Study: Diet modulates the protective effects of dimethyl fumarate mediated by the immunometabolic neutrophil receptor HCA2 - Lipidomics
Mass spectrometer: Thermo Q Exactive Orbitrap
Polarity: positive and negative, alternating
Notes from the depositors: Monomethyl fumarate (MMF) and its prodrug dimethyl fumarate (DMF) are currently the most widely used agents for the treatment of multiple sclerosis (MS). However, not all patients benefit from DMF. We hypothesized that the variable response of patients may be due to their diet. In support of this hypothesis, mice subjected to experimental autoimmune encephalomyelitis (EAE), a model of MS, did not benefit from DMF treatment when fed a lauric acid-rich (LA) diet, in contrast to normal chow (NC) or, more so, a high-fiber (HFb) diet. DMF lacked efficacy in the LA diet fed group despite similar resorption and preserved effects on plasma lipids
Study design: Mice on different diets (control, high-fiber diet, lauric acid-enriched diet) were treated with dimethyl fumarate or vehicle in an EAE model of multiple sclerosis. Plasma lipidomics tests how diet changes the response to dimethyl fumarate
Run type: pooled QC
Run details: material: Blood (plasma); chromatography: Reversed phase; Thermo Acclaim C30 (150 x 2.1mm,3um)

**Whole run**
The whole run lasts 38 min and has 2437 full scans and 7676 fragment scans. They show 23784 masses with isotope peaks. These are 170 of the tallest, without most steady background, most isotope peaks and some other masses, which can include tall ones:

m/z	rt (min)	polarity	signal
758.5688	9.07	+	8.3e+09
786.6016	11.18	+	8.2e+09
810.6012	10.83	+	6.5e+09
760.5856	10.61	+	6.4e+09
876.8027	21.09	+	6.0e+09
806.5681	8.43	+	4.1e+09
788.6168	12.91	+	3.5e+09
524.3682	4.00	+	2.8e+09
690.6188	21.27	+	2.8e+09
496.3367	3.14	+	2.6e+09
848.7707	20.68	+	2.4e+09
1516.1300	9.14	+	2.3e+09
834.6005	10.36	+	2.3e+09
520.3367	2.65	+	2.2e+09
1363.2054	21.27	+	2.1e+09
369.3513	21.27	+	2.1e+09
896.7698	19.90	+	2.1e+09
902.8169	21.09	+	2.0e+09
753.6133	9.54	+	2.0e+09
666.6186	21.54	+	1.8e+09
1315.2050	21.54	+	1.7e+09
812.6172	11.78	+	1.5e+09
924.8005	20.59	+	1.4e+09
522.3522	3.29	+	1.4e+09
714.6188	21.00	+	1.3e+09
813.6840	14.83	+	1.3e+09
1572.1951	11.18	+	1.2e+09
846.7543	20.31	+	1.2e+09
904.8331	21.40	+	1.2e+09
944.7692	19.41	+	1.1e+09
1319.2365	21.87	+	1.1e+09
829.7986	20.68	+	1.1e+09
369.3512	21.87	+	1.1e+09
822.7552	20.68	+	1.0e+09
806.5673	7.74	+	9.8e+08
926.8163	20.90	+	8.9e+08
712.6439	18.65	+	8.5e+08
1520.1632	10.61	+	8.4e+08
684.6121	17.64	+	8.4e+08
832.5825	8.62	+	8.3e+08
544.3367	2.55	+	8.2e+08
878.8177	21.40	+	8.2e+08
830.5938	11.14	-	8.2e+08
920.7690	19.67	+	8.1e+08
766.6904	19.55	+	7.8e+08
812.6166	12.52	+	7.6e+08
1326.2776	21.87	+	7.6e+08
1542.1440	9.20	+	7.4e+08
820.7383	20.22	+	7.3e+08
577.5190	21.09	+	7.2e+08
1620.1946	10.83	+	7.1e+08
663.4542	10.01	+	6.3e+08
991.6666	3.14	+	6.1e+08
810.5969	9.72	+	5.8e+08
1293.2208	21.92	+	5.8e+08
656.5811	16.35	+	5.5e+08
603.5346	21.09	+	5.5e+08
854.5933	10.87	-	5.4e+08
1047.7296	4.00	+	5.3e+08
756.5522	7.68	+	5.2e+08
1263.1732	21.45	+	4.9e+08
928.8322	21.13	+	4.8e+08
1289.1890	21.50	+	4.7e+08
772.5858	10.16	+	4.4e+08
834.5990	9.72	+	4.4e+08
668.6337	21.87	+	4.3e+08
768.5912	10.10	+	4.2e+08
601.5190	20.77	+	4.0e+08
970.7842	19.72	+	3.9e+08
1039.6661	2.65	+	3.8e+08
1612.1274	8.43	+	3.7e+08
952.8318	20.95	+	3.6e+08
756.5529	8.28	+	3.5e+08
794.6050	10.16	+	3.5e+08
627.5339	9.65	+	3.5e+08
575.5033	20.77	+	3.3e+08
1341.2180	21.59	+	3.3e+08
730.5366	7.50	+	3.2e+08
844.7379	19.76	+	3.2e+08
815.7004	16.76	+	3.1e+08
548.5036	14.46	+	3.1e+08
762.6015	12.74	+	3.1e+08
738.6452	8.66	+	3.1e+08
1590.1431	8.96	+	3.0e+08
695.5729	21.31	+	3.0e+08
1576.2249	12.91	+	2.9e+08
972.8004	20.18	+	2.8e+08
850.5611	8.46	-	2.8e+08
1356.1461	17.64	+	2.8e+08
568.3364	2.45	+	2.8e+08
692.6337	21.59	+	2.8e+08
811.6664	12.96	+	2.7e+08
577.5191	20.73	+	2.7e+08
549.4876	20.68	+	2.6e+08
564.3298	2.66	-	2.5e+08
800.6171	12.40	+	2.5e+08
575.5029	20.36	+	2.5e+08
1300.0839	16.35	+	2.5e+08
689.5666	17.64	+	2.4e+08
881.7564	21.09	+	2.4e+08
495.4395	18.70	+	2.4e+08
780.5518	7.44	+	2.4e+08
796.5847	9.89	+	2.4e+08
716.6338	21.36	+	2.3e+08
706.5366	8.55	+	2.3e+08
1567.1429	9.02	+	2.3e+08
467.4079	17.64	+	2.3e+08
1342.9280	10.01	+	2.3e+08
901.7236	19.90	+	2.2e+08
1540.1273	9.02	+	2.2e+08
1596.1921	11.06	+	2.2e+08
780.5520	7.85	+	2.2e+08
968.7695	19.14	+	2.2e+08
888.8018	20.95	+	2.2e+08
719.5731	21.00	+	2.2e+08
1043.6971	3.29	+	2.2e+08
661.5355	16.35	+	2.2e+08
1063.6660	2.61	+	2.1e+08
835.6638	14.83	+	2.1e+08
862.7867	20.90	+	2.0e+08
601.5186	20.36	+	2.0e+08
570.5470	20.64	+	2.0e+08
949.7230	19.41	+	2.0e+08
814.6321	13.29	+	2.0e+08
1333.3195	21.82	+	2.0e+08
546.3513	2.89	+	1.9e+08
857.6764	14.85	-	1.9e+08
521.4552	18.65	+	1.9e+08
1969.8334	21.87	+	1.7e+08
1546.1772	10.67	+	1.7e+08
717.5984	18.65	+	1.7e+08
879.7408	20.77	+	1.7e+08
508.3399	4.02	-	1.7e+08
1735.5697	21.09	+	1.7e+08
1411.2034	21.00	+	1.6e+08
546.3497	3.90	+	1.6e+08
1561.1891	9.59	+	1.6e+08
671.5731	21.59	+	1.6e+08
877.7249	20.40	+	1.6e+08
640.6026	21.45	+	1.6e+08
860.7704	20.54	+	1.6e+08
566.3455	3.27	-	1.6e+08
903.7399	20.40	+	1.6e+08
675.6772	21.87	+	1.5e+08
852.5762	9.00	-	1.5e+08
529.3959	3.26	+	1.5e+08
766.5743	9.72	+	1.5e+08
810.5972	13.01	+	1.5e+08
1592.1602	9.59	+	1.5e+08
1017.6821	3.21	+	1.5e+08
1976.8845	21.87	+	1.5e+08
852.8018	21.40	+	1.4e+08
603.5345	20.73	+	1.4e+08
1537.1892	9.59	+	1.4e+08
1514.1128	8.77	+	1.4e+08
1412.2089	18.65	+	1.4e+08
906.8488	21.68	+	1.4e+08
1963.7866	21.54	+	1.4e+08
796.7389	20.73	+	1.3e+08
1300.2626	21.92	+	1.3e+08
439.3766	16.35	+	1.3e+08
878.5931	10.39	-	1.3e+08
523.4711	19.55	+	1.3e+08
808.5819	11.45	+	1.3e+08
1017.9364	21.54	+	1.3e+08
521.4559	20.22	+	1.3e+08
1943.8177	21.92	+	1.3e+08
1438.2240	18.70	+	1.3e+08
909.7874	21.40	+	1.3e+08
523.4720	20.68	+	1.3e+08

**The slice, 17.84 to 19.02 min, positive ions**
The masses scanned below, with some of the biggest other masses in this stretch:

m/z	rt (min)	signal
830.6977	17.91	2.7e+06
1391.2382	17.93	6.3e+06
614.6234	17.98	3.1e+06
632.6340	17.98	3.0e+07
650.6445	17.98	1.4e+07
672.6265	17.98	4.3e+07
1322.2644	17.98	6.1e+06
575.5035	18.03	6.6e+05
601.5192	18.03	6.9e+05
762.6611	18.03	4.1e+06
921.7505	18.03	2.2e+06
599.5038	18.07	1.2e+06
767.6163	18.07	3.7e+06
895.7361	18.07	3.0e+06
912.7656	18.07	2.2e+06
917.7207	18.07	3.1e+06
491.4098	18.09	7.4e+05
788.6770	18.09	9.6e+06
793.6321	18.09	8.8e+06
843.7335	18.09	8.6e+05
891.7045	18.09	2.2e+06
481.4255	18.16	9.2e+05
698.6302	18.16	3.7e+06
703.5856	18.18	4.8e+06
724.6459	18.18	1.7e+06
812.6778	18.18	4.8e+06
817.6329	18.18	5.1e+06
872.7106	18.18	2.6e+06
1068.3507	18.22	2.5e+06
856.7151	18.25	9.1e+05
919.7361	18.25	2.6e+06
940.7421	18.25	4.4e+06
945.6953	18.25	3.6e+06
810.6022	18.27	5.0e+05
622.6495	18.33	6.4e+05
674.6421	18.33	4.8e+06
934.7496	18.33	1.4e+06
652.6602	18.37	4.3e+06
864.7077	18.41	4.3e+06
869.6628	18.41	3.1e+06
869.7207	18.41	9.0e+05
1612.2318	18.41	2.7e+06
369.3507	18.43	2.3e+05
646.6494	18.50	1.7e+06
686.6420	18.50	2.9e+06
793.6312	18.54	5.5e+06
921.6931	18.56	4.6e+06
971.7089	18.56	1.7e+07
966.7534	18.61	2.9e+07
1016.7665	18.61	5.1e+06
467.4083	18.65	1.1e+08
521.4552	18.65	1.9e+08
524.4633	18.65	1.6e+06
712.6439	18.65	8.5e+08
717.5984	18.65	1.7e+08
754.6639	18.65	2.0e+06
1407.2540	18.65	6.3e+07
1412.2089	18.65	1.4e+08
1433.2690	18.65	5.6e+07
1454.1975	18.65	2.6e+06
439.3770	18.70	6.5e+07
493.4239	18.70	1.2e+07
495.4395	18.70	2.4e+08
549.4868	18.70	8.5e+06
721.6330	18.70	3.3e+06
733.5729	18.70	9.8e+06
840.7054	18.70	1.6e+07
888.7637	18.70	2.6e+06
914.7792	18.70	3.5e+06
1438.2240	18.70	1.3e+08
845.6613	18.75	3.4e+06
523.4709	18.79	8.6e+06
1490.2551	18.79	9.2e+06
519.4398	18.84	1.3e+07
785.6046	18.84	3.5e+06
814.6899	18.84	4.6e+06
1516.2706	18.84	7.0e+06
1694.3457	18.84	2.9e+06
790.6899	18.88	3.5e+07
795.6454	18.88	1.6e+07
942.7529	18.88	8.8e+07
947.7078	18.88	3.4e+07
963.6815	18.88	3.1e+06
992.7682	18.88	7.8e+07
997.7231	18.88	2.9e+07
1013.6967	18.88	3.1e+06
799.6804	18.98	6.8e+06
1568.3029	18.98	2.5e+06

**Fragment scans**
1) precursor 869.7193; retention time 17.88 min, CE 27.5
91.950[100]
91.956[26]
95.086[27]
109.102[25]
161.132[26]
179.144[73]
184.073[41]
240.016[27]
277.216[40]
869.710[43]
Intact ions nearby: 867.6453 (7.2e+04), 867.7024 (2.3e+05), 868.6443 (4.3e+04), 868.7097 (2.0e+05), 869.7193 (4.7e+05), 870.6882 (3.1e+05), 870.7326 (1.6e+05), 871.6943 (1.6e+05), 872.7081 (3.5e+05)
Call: By mass alone: 109.102 C8H13+, 95.086 C7H11+.

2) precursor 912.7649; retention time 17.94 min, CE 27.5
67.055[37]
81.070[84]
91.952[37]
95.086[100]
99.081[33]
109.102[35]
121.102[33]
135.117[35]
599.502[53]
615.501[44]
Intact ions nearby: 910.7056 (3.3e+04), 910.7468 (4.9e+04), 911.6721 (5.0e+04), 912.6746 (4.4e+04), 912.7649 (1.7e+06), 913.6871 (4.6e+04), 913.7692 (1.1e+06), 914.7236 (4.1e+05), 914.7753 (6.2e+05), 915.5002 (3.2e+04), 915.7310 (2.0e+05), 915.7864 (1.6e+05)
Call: Ion formula probably C57H102NO7+.
Peaks:
- 67.055 = C5H7+
- 81.070 = C6H9+
- 95.086 = C7H11+
- 99.081 = C6H11O+
- 109.102 = C8H13+
- 121.102 = C9H13+
- 135.117 = C10H15+
- 599.502 = C39H67O4+
- 615.501 = C39H67O5+

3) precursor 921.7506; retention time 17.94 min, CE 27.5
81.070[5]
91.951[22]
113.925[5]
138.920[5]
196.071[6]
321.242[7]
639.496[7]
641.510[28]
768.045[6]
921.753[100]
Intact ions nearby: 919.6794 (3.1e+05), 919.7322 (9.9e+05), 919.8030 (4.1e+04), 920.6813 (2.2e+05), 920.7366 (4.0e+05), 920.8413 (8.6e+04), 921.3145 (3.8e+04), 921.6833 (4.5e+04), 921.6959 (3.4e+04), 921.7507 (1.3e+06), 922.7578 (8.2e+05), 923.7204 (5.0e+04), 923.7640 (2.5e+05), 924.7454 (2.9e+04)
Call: Ion formula probably C57H102NaO7+.
Peaks:
- 81.070 = C6H9+
- 641.510 = C39H70NaO5+
- 921.753 = precursor

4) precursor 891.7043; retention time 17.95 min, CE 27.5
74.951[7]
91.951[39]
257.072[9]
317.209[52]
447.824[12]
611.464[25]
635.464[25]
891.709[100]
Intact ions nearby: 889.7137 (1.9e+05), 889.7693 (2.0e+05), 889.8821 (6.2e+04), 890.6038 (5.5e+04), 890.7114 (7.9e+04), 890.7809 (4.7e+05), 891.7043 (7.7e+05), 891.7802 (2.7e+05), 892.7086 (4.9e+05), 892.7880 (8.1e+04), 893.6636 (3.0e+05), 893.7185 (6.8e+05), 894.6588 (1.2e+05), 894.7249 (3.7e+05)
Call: Ion formula probably C55H96NaO7+.
Peaks:
- 317.209 = C18H30NaO3+
- 635.464 = C39H64NaO5+
- 891.709 = precursor

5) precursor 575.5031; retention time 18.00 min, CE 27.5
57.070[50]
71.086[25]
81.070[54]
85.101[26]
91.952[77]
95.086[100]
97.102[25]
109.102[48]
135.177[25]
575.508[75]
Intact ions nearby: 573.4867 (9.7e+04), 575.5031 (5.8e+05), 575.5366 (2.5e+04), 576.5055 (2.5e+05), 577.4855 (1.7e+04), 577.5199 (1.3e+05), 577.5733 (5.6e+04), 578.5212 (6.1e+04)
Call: Ion formula probably C37H67O4+. This spectrum alone may not be enough to confirm it. Confidence 0.62.
Peaks:
- 57.070 = C4H9+
- 71.086 = C5H11+
- 81.070 = C6H9+
- 85.101 = C6H13+
- 95.086 = C7H11+
- 97.102 = C7H13+
- 109.102 = C8H13+
- 575.508 = precursor

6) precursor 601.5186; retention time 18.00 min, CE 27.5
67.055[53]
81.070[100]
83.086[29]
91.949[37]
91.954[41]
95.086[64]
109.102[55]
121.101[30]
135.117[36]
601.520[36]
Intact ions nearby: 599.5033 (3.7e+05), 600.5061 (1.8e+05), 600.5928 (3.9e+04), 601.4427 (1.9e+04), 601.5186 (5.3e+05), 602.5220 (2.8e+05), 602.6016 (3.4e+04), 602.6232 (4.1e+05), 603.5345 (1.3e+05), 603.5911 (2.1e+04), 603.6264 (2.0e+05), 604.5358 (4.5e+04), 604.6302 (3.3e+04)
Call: Ion formula probably C39H69O4+.
Peaks:
- 67.055 = C5H7+
- 81.070 = C6H9+
- 83.086 = C6H11+
- 95.086 = C7H11+
- 109.102 = C8H13+
- 121.101 = C9H13+
- 135.117 = C10H15+
- 601.520 = precursor

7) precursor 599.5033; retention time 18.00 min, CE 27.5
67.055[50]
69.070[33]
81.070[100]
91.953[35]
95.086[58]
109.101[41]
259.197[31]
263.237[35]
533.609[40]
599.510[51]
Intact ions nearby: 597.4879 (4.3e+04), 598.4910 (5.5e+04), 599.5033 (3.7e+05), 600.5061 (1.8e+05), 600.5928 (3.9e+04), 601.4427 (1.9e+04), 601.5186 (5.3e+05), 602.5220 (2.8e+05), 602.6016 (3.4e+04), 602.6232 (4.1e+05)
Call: Elutes with scan 2, which has this ion among its fragments, so it may be a piece formed before the scan. Without that clue: Ion formula probably C39H67O4+.
Peaks:
- 67.055 = C5H7+
- 69.070 = C5H9+
- 81.070 = C6H9+
- 95.086 = C7H11+
- 109.101 = C8H13+
- 263.237 = C18H31O+
- 599.510 = precursor

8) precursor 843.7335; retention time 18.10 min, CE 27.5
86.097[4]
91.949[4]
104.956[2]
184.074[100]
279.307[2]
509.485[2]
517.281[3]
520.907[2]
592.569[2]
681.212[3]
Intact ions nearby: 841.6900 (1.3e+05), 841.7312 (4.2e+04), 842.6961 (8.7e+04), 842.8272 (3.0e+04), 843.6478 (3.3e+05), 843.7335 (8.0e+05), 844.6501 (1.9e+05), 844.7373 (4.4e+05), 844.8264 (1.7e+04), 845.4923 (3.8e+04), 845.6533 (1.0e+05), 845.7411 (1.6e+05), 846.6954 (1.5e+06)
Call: sphingomyelin; SM 44:1;O2; C49H99N2O6P; [M+H]+. Sum composition; the individual chains are not resolved.
Peaks:
- 86.097 = C5H12N+
- 184.074 = C5H15NO4P+

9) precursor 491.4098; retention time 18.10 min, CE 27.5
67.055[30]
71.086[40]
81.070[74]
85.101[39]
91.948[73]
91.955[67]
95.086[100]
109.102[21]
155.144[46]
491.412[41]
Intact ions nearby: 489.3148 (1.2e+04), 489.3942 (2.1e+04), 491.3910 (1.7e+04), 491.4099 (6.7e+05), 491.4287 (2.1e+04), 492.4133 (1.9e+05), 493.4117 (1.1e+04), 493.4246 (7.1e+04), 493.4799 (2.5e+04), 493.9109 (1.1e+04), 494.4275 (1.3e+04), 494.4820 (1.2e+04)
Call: Composition C31H55O4+; not identified further. Confidence 0.91.
Peaks:
- 67.055 = C5H7+
- 71.086 = C5H11+
- 81.070 = C6H9+
- 85.101 = C6H13+
- 95.086 = C7H11+
- 109.102 = C8H13+
- 155.144 = C10H19O+
- 491.412 = precursor

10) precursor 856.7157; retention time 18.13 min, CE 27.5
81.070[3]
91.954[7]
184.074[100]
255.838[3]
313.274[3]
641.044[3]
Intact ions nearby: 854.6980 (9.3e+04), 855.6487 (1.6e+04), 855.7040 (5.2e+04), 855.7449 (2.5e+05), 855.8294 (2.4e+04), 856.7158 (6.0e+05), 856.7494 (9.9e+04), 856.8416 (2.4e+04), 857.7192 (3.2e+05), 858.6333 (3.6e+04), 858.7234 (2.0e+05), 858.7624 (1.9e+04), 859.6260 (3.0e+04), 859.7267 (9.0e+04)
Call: ether phosphatidylcholine; PC O-42:2; C50H98NO7P; [M+H]+.
Peaks:
- 184.074 = C5H15NO4P+

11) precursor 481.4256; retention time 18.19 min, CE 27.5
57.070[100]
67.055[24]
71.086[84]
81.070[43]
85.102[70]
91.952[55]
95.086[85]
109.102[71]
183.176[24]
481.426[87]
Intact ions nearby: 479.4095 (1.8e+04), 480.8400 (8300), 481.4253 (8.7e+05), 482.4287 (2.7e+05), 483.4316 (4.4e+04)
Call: Ion formula probably C30H57O4+.
Peaks:
- 57.070 = C4H9+
- 67.055 = C5H7+
- 71.086 = C5H11+
- 81.070 = C6H9+
- 85.102 = C6H13+
- 95.086 = C7H11+
- 109.102 = C8H13+
- 183.176 = C12H23O+
- 481.426 = precursor

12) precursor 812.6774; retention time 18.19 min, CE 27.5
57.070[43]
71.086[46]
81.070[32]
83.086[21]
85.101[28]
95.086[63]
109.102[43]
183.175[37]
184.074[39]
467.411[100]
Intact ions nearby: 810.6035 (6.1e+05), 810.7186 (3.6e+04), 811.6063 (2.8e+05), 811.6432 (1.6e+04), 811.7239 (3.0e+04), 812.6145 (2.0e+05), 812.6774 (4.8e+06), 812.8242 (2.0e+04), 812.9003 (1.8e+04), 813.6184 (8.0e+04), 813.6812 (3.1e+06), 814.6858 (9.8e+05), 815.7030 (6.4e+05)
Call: Level 3: TG 48:6 | C51H86O6 | [M+NH4]+.
Peaks:
- 57.070 = C4H9+
- 71.086 = C5H11+
- 81.070 = C6H9+
- 83.086 = C6H11+
- 85.101 = C6H13+
- 95.086 = C7H11+
- 109.102 = C8H13+
- 183.175 = C12H23O+
- 467.411 = C29H55O4+

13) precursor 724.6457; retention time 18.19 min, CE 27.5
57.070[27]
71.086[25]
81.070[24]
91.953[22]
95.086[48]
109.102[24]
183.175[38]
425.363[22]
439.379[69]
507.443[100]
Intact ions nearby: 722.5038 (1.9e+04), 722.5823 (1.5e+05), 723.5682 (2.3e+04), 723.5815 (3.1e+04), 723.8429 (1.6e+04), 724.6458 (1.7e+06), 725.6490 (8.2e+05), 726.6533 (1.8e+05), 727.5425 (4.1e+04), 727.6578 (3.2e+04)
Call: [M+NH4]+ of TG 41:1, C44H82O6 (rule-based lipid annotation).
Peaks:
- 57.070 = C4H9+
- 71.086 = C5H11+
- 81.070 = C6H9+
- 95.086 = C7H11+
- 109.102 = C8H13+
- 183.175 = C12H23O+
- 425.363 = C26H49O4+
- 439.379 = C27H51O4+
- 507.443 = C32H59O4+

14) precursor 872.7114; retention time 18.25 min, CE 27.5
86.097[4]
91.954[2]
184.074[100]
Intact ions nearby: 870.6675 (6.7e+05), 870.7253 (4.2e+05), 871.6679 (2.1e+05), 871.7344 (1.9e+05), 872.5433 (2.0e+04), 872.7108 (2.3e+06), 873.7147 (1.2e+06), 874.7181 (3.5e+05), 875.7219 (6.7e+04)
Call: Likely formula C50H98NO8P ([M+H]+, ion C50H99NO8P+). Confidence 1.00.
Peaks:
- 86.097 = C5H12N+
- 184.074 = C5H15NO4P+

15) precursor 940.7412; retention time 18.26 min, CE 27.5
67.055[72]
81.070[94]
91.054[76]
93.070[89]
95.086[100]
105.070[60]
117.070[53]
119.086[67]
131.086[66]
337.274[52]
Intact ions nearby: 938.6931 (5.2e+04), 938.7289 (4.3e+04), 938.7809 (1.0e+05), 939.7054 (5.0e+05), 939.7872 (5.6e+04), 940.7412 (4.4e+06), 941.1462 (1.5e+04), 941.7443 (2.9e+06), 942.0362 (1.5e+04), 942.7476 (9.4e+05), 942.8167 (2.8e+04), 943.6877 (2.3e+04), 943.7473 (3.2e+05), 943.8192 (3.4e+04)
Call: Ion formula probably C61H98NO6+.
Peaks:
- 67.055 = C5H7+
- 81.070 = C6H9+
- 91.054 = C7H7+
- 93.070 = C7H9+
- 95.086 = C7H11+
- 105.070 = C8H9+
- 117.070 = C9H9+
- 119.086 = C9H11+
- 131.086 = C10H11+
- 337.274 = C21H37O3+

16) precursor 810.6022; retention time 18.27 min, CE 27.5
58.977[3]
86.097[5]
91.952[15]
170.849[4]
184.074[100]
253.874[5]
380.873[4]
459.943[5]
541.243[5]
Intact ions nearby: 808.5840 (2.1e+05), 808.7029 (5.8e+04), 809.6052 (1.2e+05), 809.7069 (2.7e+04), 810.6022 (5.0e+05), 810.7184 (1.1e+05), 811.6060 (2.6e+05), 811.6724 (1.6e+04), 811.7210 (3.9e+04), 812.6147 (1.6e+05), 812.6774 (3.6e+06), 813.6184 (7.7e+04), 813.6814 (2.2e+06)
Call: Level 3: PC 38:4 | C46H84NO8P | [M+H]+. Sum composition; the individual chains are not resolved.
Peaks:
- 86.097 = C5H12N+
- 184.074 = C5H15NO4P+

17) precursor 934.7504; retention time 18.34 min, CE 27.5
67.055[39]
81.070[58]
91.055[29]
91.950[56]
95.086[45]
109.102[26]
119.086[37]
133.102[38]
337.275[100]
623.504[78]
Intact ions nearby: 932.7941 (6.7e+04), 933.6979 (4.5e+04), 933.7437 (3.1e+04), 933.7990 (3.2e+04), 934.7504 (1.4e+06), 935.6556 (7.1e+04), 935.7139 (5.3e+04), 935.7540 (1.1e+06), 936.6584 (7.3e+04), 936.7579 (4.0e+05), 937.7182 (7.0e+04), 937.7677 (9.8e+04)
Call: Composition C57H101NNaO7+; not identified further. This ion alone may not settle the call. Confidence 0.92.
Peaks:
- 67.055 = C5H7+
- 81.070 = C6H9+
- 91.055 = C7H7+
- 95.086 = C7H11+
- 109.102 = C8H13+
- 119.086 = C9H11+
- 133.102 = C10H13+

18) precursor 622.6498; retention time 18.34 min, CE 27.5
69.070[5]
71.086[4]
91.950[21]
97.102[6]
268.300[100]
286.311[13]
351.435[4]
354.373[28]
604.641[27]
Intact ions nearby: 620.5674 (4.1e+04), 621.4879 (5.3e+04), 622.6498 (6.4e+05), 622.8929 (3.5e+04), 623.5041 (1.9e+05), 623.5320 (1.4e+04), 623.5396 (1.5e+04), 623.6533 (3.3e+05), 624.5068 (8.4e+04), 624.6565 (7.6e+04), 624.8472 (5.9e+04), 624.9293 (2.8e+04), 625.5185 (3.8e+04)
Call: Likely formula C41H83NO2 ([M+H]+, ion C41H84NO2+). Confidence 0.97.
Candidates for C41H83NO2 [M+H]+, with the chance of each:
- CCCCCCCCCCCCCCCCCCCCCCC(=O)NC(C)C(O)CCCCCCCCCCCCCCC (in silico): 19%
- not listed: 81%
Peaks:
- 69.070 = C5H9+
- 97.102 = C7H13+
- 268.300 = C18H38N+
- 286.311 = C18H40NO+
- 354.373 = C23H48NO+
- 604.641 = C41H82NO+ (loss of H2O)

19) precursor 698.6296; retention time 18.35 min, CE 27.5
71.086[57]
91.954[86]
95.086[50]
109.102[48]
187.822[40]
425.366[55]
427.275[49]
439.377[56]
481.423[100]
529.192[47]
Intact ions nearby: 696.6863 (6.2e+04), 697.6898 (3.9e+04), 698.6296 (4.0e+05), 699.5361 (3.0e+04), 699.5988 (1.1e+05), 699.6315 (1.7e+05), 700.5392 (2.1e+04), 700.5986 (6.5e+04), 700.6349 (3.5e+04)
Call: Ion formula probably C42H84NO6+.
Peaks:
- 71.086 = C5H11+
- 95.086 = C7H11+
- 109.102 = C8H13+
- 425.366 = C26H49O4+
- 439.377 = C27H51O4+
- 481.423 = C30H57O4+

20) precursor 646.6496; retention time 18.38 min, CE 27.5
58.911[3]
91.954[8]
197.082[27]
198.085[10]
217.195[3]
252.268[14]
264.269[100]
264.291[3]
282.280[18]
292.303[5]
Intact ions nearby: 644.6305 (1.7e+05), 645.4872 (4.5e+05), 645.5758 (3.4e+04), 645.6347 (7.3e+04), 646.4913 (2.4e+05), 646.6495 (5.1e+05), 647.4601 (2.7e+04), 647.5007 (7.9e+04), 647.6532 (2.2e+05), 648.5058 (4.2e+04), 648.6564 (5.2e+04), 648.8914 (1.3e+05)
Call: Level 3: Cer 18:1;O2/25:0 | C43H85NO3 | [M+H-H2O]+.
Peaks:
- 252.268 = C17H34N+
- 264.269 = C18H34N+
- 282.280 = C18H36NO+
- 292.303 = C20H38N+

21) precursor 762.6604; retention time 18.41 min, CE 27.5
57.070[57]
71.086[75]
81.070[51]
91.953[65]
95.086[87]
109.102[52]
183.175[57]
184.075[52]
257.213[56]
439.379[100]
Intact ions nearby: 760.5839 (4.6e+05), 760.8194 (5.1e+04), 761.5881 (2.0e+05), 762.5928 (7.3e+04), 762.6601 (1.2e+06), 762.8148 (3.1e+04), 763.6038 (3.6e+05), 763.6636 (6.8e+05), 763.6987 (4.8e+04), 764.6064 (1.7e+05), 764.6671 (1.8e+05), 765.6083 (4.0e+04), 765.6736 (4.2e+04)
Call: Formula only (level 4): ion C47H88NO6+; adduct uncertain.
Peaks:
- 57.070 = C4H9+
- 71.086 = C5H11+
- 81.070 = C6H9+
- 95.086 = C7H11+
- 109.102 = C8H13+
- 183.175 = C12H23O+
- 184.075 = C12H10NO+
- 257.213 = C15H29O3+
- 439.379 = C27H51O4+

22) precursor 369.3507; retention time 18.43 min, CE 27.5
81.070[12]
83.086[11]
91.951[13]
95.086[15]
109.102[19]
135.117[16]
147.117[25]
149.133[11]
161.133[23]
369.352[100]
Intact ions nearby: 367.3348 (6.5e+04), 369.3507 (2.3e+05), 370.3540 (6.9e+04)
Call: Composition C27H45+; not identified further. Confidence 1.00.
Peaks:
- 81.070 = C6H9+
- 83.086 = C6H11+
- 95.086 = C7H11+
- 109.102 = C8H13+
- 135.117 = C10H15+
- 147.117 = C11H15+
- 149.133 = C11H17+
- 161.133 = C12H17+
- 369.352 = precursor

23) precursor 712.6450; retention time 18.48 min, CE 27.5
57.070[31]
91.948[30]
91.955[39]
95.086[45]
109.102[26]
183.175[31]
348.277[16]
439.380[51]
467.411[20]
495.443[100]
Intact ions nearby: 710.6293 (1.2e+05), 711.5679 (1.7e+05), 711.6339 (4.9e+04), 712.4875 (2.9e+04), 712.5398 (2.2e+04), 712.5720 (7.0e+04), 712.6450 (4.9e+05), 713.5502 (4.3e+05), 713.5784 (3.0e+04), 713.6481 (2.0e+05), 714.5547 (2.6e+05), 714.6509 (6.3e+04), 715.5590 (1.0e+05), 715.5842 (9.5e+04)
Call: triacylglycerol; TG 40:0; C43H82O6; [M+NH4]+.
Peaks:
- 57.070 = C4H9+
- 95.086 = C7H11+
- 109.102 = C8H13+
- 183.175 = C12H23O+
- 348.277 = C18H38NO5+
- 439.380 = C27H51O4+
- 467.411 = C29H55O4+
- 495.443 = C31H59O4+

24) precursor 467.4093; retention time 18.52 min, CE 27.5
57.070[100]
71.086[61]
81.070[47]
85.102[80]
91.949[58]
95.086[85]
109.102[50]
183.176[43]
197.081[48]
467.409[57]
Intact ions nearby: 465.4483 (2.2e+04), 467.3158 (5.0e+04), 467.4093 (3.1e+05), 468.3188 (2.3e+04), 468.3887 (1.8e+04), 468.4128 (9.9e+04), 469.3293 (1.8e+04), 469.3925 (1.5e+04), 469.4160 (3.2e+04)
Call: Ion formula probably C29H55O4+. Confidence 0.79.
Peaks:
- 57.070 = C4H9+
- 71.086 = C5H11+
- 81.070 = C6H9+
- 85.102 = C6H13+
- 95.086 = C7H11+
- 109.102 = C8H13+
- 183.176 = C12H23O+
- 467.409 = precursor

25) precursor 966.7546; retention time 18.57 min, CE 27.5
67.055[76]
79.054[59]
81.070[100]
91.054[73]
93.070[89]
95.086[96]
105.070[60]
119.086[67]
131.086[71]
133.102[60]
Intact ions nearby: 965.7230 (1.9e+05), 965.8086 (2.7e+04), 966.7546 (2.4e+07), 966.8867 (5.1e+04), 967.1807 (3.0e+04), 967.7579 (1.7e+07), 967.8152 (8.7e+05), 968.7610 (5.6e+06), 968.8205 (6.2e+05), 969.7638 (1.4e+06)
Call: Likely formula C63H96O6 ([M+NH4]+, ion C63H100NO6+). Confidence 0.99.
Peaks:
- 67.055 = C5H7+
- 79.054 = C6H7+
- 81.070 = C6H9+
- 91.054 = C7H7+
- 93.070 = C7H9+
- 95.086 = C7H11+
- 105.070 = C8H9+
- 119.086 = C9H11+
- 131.086 = C10H11+
- 133.102 = C10H13+

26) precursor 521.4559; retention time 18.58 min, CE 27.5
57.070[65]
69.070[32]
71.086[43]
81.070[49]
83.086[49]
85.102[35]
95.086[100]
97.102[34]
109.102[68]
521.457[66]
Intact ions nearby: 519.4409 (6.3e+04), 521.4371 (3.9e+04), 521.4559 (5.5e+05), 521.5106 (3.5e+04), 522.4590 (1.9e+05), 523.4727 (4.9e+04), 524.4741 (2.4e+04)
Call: Likely formula C33H62O5 ([M+H-H2O]+, ion C33H61O4+). Confidence 0.91.
Peaks:
- 57.070 = C4H9+
- 69.070 = C5H9+
- 71.086 = C5H11+
- 81.070 = C6H9+
- 83.086 = C6H11+
- 85.102 = C6H13+
- 95.086 = C7H11+
- 97.102 = C7H13+
- 109.102 = C8H13+
- 521.457 = precursor

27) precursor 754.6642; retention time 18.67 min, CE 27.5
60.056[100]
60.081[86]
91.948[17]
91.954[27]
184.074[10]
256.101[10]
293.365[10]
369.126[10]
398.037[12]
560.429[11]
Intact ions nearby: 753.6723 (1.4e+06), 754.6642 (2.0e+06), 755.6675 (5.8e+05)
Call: By mass alone: 60.081 C3H10N+.

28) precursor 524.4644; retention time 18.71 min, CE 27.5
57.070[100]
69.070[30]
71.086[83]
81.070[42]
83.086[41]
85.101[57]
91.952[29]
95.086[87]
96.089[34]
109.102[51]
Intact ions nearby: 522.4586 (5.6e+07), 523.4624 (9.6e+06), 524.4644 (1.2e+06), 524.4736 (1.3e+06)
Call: Candidate ion formulas, none certain: C32H62NO4+, score 0.18. By mass alone: 109.102 C8H13+, 95.086 C7H11+, 85.101 C6H13+, 83.086 C6H11+, 81.070 C6H9+, 71.086 C5H11+, 69.070 C5H9+, 57.070 C4H9+. The spectrum may be mixed.

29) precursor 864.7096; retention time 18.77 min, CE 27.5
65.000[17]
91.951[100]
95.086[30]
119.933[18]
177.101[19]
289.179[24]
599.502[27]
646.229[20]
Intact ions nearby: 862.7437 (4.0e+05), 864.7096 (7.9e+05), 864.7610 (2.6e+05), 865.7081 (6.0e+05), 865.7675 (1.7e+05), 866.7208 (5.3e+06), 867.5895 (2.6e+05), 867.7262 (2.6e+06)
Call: Ion formula probably C55H94NO6+. A better scan would help confirm this. Some main peaks are unassigned, so the spectrum may be mixed.

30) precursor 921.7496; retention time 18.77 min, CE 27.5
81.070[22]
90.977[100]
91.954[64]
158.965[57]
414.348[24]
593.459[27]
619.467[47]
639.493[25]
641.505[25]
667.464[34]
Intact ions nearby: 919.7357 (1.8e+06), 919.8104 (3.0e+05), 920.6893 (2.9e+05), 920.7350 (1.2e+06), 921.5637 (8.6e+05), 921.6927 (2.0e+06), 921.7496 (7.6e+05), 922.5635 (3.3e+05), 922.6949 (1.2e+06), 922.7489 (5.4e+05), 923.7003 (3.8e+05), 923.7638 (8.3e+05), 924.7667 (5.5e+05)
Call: Ion formula probably C57H102NaO7+. A better scan would help confirm this. The spectrum may be mixed.

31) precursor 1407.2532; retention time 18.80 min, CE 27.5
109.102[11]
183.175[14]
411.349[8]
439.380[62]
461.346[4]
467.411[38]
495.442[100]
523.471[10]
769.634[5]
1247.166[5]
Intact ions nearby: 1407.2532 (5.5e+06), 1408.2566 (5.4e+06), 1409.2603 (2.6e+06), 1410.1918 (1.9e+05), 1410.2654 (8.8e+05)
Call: This mass peaks at the same time as that of scan 23, and together they fit one molecule, C43H82O6, as [M+NH4]+ there and [2M+NH4]+ here. So this ion is probably C86H168NO12+.
Peaks:
- 109.102 = C8H13+
- 183.175 = C12H23O+
- 411.349 = C25H47O4+
- 439.380 = C27H51O4+
- 467.411 = C29H55O4+
- 495.442 = C31H59O4+

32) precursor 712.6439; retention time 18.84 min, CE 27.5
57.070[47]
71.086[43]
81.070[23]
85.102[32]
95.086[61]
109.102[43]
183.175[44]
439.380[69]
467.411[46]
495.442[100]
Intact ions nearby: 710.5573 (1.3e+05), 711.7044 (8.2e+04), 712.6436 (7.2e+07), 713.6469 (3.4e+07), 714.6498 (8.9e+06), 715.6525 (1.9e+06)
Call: Lipid: TG 40:0 (C43H82O6, [M+NH4]+).
Peaks:
- 57.070 = C4H9+
- 71.086 = C5H11+
- 81.070 = C6H9+
- 85.102 = C6H13+
- 95.086 = C7H11+
- 109.102 = C8H13+
- 183.175 = C12H23O+
- 439.380 = C27H51O4+
- 467.411 = C29H55O4+
- 495.442 = C31H59O4+

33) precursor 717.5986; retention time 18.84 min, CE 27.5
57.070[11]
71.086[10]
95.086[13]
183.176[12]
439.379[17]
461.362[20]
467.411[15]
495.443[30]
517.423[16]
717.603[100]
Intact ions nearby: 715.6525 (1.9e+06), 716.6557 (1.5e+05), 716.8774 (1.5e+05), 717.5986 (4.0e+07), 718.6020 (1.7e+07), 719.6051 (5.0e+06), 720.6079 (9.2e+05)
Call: This mass peaks at the same time as that of scan 23, and the two masses fit one molecule, C43H82O6, as [M+NH4]+ there and [M+Na]+ here. So this ion is probably C43H82NaO6+.
Peaks:
- 57.070 = C4H9+
- 71.086 = C5H11+
- 95.086 = C7H11+
- 183.176 = C12H23O+
- 461.362 = C27H50NaO4+
- 517.423 = C31H58NaO4+
- 717.603 = precursor

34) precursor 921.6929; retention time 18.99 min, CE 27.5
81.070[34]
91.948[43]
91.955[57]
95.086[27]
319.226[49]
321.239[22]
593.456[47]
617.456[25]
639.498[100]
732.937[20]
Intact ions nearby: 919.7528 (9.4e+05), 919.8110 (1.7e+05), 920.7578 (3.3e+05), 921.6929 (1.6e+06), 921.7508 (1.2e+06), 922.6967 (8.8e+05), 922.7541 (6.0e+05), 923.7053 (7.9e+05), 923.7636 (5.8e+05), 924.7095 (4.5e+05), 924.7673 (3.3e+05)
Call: Ion formula probably C59H94NaO6+.
Peaks:
- 81.070 = C6H9+
- 95.086 = C7H11+
- 321.239 = C18H34NaO3+

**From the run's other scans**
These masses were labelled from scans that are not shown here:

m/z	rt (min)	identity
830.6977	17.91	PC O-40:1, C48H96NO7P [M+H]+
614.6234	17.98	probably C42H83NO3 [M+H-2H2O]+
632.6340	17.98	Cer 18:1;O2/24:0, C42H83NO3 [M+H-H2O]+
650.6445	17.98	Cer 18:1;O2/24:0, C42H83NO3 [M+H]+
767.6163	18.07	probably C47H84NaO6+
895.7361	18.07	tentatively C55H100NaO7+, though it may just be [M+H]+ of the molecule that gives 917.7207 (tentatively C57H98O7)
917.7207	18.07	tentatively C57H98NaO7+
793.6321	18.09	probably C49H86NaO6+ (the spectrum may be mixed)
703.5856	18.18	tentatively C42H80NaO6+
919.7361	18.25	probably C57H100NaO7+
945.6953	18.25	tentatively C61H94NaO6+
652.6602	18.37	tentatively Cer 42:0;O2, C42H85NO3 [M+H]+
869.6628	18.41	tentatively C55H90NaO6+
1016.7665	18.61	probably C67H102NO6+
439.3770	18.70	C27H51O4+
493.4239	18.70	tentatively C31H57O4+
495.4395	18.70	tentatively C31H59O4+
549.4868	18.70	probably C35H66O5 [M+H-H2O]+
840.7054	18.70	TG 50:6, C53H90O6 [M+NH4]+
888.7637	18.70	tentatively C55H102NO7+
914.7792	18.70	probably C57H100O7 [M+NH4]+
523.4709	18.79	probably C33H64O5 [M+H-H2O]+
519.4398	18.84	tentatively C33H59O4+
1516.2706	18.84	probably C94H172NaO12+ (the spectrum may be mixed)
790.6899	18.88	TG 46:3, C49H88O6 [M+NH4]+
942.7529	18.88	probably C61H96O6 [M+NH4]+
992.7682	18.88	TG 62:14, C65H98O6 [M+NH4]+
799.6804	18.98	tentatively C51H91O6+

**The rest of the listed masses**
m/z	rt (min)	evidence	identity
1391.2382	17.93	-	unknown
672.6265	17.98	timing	probably [M+Na]+ of the molecule that gives 650.6445 (Cer 18:1;O2/24:0)
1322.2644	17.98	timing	probably [2M+Na]+ of the molecule that gives 650.6445 (Cer 18:1;O2/24:0)
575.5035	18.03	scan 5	tentatively C37H67O4+
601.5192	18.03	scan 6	tentatively C39H69O4+
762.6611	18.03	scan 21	C47H88NO6+
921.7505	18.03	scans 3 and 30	tentatively C57H102NaO7+
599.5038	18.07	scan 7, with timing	C39H67O4+, probably an in-source fragment of the molecule that gives 912.7656 (tentatively C57H102NO7+)
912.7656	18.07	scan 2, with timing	probably [M+NH4]+ of the molecule that gives 917.7207 (tentatively C57H98O7)
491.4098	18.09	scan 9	C31H55O4+
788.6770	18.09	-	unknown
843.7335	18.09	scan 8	SM 44:1;O2, C49H99N2O6P [M+H]+
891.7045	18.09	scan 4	tentatively C55H96NaO7+
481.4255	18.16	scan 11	tentatively C30H57O4+
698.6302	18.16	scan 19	tentatively C42H84NO6+
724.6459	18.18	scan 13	TG 41:1, C44H82O6 [M+NH4]+
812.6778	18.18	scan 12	TG 48:6, C51H86O6 [M+NH4]+
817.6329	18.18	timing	probably [M+Na]+ of the molecule that gives 812.6778 (TG 48:6)
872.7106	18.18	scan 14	probably C50H98NO8P [M+H]+
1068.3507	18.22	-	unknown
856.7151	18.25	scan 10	PC O-42:2, C50H98NO7P [M+H]+
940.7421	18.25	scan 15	tentatively C61H98NO6+
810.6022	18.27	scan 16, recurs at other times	PC 38:4, C46H84NO8P [M+H]+ (perhaps background, or a peak's tail)
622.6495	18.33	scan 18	probably C41H83NO2 [M+H]+
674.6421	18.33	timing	probably [M+Na]+ of the molecule that gives 652.6602 (tentatively Cer 42:0;O2)
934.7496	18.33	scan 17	probably C57H101NNaO7+
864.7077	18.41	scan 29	tentatively C55H94NO6+ (the spectrum may be mixed)
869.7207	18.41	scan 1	unknown
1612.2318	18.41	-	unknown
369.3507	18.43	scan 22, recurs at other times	C27H45+ (perhaps background, or a peak's tail)
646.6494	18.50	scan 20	Cer 18:1;O2/25:0, C43H85NO3 [M+H-H2O]+
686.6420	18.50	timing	probably [M+Na]+ of the molecule that gives 646.6494 (Cer 18:1;O2/25:0)
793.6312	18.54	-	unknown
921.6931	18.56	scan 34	tentatively C59H94NaO6+
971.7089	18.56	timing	probably [M+Na]+ of the molecule that gives 966.7534 (C63H96O6)
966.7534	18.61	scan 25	probably C63H96O6 [M+NH4]+
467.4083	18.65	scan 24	tentatively C29H55O4+
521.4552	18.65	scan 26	probably C33H62O5 [M+H-H2O]+
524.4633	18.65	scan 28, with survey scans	probably an isotope peak of 521.4552
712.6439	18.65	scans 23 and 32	TG 40:0, C43H82O6 [M+NH4]+
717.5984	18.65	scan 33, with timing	probably [M+Na]+ of the molecule that gives 712.6439 (TG 40:0)
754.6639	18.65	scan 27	unknown
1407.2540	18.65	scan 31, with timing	probably [2M+NH4]+ of the molecule that gives 712.6439 (TG 40:0)
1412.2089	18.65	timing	probably [2M+Na]+ of the molecule that gives 712.6439 (TG 40:0)
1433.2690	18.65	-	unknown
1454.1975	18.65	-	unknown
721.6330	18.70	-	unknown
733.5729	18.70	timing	probably [M+K]+ of the molecule that gives 712.6439 (TG 40:0)
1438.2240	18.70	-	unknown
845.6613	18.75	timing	probably [M+Na]+ of the molecule that gives 840.7054 (TG 50:6)
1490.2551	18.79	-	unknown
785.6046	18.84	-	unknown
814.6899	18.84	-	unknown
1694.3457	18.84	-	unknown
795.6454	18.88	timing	probably [M+Na]+ of the molecule that gives 790.6899 (TG 46:3)
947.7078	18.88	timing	probably [M+Na]+ of the molecule that gives 942.7529 (C61H96O6)
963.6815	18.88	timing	probably [M+K]+ of the molecule that gives 942.7529 (C61H96O6)
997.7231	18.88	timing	probably [M+Na]+ of the molecule that gives 992.7682 (TG 62:14)
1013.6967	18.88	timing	probably [M+K]+ of the molecule that gives 992.7682 (TG 62:14)
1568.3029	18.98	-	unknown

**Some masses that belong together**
- At 17.98 min, 3 masses probably come from one molecule, Cer 18:1;O2/24:0 (C42H83NO3): 650.6445 [M+H]+, 672.6265 [M+Na]+ and 1322.2644 [2M+Na]+.
- At 18.07 min, 2 masses probably come from one molecule, C57H98O7: 917.7207 [M+Na]+ and 912.7656 [M+NH4]+.
- At 18.18 min, 2 masses probably come from one molecule, TG 48:6 (C51H86O6): 812.6778 [M+NH4]+ and 817.6329 [M+Na]+.
- At 18.37 min, 2 masses probably come from one molecule, tentatively Cer 42:0;O2 (C42H85NO3): 652.6602 [M+H]+ and 674.6421 [M+Na]+.
- At 18.50 min, 2 masses probably come from one molecule, Cer 18:1;O2/25:0 (C43H85NO3): 646.6494 [M+H-H2O]+ and 686.6420 [M+Na]+.
- At 18.61 min, 2 masses probably come from one molecule, C63H96O6: 966.7534 [M+NH4]+ and 971.7089 [M+Na]+.
- At 18.65 min, 5 masses probably come from one molecule, TG 40:0 (C43H82O6): 712.6439 [M+NH4]+, 717.5984 [M+Na]+, 733.5729 [M+K]+, 1412.2089 [2M+Na]+ and 1407.2540 [2M+NH4]+.
- At 18.70 min, 2 masses probably come from one molecule, TG 50:6 (C53H90O6): 840.7054 [M+NH4]+ and 845.6613 [M+Na]+.
- At 18.88 min, 3 masses probably come from one molecule, TG 62:14 (C65H98O6): 992.7682 [M+NH4]+, 997.7231 [M+Na]+ and 1013.6967 [M+K]+.
- At 18.88 min, 2 masses probably come from one molecule, TG 46:3 (C49H88O6): 790.6899 [M+NH4]+ and 795.6454 [M+Na]+.
- At 18.88 min, 3 masses probably come from one molecule, C61H96O6: 942.7529 [M+NH4]+, 947.7078 [M+Na]+ and 963.6815 [M+K]+.